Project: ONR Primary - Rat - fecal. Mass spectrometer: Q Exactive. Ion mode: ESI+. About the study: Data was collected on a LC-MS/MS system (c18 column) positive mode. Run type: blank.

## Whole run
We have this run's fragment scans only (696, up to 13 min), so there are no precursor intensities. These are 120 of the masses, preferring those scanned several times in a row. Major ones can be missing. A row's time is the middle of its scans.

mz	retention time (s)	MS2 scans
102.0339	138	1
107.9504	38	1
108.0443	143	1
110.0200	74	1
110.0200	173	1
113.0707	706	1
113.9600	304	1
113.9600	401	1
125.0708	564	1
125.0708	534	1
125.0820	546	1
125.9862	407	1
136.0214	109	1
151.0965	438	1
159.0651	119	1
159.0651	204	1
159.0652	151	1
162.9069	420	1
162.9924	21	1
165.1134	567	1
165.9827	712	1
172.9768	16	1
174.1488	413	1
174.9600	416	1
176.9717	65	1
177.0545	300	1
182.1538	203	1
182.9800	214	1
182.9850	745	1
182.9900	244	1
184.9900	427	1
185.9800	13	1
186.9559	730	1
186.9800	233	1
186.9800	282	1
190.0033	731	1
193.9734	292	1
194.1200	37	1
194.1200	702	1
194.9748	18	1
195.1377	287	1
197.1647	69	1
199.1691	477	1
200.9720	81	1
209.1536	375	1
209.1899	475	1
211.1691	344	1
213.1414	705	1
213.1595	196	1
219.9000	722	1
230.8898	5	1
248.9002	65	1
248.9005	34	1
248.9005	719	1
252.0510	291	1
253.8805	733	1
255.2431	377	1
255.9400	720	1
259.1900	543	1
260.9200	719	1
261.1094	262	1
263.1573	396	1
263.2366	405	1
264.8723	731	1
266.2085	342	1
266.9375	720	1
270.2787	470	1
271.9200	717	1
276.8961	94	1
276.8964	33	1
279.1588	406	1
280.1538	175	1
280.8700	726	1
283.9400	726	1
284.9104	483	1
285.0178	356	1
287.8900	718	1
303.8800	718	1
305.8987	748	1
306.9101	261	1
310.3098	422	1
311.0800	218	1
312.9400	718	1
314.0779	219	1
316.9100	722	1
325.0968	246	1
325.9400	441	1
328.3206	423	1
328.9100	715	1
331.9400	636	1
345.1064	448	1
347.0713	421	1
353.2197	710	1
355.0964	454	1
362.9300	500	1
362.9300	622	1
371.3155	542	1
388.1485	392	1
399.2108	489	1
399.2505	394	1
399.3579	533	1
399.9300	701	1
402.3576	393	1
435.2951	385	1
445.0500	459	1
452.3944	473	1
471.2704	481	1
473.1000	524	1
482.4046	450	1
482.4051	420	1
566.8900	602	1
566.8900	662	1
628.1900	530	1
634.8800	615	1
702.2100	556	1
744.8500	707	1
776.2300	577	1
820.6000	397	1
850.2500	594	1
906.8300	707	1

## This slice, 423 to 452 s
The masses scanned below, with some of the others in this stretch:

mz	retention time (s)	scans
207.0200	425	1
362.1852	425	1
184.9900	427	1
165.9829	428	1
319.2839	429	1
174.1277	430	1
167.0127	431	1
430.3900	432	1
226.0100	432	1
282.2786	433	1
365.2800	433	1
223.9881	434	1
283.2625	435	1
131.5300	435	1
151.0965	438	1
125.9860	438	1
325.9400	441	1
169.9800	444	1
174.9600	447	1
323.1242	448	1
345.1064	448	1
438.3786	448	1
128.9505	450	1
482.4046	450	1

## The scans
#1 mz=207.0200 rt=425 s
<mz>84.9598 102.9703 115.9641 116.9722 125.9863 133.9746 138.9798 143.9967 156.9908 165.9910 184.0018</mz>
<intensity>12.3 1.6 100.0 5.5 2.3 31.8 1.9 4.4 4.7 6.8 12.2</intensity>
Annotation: Reads as inorganic or metal-containing ion.

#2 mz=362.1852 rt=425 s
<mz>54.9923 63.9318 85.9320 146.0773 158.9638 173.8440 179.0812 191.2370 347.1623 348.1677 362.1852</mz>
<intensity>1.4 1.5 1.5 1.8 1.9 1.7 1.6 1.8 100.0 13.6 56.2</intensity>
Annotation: Tentative composition C22H24N3O2+. A better scan would help confirm this.
Ranked candidates for C22H23N3O2 [M+H]+: COc1ccc(-c2cc(-c3ccccc3)nc(N3CCCC3)n2)cc1OC 10% | none of these 90%
Peaks: 347.1623 C21H21N3O2+• | 362.1852 C22H24N3O2+ precursor

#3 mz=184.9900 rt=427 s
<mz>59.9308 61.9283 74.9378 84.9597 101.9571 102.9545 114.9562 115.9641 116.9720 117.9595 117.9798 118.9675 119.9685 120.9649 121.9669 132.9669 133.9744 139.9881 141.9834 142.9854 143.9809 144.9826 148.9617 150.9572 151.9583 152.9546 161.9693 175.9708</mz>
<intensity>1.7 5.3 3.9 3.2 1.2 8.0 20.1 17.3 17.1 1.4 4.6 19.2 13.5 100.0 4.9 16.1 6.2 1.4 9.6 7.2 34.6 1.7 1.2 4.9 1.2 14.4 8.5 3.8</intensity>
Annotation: Reads as inorganic or metal-containing ion.

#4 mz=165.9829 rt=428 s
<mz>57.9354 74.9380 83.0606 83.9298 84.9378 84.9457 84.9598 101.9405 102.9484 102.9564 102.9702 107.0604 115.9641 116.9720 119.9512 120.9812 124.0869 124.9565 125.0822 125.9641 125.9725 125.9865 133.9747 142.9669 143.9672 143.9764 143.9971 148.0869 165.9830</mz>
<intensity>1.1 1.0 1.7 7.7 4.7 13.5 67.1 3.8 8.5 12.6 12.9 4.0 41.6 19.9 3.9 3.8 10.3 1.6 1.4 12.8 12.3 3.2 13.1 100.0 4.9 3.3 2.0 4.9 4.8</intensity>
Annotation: Reads as inorganic or metal-containing ion.

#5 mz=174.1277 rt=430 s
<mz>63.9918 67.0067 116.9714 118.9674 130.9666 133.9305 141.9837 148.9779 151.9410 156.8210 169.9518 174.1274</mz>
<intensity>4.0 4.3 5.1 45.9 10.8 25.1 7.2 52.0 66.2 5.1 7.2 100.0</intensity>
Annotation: Reads as inorganic or metal-containing ion.

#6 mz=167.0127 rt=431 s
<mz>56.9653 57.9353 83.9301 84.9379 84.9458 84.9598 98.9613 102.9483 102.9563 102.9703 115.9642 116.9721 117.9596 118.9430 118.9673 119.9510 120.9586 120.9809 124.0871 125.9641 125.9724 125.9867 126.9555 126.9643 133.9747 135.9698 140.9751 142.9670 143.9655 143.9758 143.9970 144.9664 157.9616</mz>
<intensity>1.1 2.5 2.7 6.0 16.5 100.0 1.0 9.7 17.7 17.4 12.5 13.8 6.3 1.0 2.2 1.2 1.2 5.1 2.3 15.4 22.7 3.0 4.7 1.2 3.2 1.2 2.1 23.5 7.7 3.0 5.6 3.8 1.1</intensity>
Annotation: Reads as inorganic or metal-containing ion.

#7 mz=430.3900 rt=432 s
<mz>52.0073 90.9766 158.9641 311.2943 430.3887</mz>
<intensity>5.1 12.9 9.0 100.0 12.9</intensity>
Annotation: Tentatively bis(2-hydroxyethyl)-methyl-(2-octadecanoyloxyethyl)azanium, CCCCCCCCCCCCCCCCCC(=O)OCC[N+](C)(CCO)CCO or a related isomer (C25H52NO4, [M]+). A better scan would help confirm this.
Peaks: 311.2943 C20H39O2+ (loss of C5H13NO2) | 430.3887 C25H52NO4+ precursor

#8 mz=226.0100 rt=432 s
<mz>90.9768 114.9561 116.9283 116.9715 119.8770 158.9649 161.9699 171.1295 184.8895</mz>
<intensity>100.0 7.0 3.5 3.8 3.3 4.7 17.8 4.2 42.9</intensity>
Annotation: Reads as inorganic or metal-containing ion.

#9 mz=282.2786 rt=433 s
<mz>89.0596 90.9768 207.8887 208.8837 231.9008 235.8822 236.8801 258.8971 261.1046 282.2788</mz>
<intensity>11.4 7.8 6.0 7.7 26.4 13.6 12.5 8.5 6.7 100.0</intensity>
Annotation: Tentative composition C18H36NO+.

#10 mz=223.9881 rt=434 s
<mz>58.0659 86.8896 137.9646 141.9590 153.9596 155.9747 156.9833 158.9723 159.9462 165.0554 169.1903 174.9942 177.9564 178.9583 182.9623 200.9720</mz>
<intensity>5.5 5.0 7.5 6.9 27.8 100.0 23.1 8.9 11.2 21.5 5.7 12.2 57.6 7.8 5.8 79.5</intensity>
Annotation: Reads as inorganic or metal-containing ion.

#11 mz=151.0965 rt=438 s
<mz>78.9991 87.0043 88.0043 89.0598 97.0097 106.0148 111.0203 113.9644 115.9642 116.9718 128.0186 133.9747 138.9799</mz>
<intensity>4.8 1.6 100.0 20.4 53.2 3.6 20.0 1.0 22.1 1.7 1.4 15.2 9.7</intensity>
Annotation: The ion is C6H15O4+. Some main peaks are unassigned, so the spectrum may be mixed.

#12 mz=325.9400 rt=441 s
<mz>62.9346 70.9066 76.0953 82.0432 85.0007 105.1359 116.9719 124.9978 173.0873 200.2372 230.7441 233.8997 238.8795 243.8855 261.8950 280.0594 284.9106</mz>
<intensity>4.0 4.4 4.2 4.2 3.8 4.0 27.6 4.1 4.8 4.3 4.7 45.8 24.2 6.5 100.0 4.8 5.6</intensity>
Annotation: Reads as inorganic or metal-containing ion.

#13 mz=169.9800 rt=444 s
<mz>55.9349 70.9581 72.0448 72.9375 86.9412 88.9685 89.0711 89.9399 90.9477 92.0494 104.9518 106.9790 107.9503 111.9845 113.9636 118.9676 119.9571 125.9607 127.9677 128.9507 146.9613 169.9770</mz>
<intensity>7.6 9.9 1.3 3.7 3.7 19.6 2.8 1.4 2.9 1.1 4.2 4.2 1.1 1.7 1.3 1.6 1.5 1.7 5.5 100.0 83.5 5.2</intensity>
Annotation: Reads as inorganic or metal-containing ion.

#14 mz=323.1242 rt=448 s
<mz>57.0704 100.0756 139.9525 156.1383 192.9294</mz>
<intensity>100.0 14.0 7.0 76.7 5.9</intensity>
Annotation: Tentative composition C16H23N2OS2+.
Ranked candidates for C16H22N2OS2 [M+H]+: CCCCN(CCCC)C(=O)Sc1nc2ccccc2s1 (in silico) 11% | CC(C)CN(CC(C)C)C(=O)Sc1nc2ccccc2s1 (in silico) 3% | none of these 86%
Peaks: 57.0704 C4H9+ | 100.0756 C5H10NO+ | 156.1383 C9H18NO+ (loss of C7H5NS2)

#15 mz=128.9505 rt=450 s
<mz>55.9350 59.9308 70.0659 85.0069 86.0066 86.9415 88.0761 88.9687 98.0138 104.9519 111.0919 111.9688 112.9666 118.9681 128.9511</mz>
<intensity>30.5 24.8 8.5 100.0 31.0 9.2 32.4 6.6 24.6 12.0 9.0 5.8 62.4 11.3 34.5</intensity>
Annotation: Not annotated.

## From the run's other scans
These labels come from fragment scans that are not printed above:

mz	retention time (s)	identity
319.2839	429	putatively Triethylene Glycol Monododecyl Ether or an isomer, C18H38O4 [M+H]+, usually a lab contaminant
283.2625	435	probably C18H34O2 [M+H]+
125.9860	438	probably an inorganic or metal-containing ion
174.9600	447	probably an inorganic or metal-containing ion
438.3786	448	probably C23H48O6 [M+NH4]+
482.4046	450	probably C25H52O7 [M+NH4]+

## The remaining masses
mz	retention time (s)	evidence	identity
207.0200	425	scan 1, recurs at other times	probably an inorganic or metal-containing ion (perhaps background, or a peak's tail)
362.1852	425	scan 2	tentatively C22H24N3O2+
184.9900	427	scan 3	probably an inorganic or metal-containing ion
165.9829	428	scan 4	probably an inorganic or metal-containing ion
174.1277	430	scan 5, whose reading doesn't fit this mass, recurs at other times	unlabelled (perhaps background, or a peak's tail)
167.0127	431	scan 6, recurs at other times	probably an inorganic or metal-containing ion (perhaps background, or a peak's tail)
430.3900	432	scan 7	tentatively bis(2-hydroxyethyl)-methyl-(2-octadecanoyloxyethyl)azanium or an isomer, C25H52NO4 [M]+, usually a lab contaminant
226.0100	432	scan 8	probably an inorganic or metal-containing ion
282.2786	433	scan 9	tentatively C18H36NO+
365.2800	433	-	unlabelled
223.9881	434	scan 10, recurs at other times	probably an inorganic or metal-containing ion (perhaps background, or a peak's tail)
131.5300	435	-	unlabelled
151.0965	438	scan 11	probably C6H15O4+ (the spectrum may be mixed)
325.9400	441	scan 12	probably an inorganic or metal-containing ion
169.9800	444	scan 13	probably an inorganic or metal-containing ion
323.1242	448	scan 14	tentatively C16H23N2OS2+
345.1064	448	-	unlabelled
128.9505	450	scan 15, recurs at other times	unlabelled (perhaps background, or a peak's tail)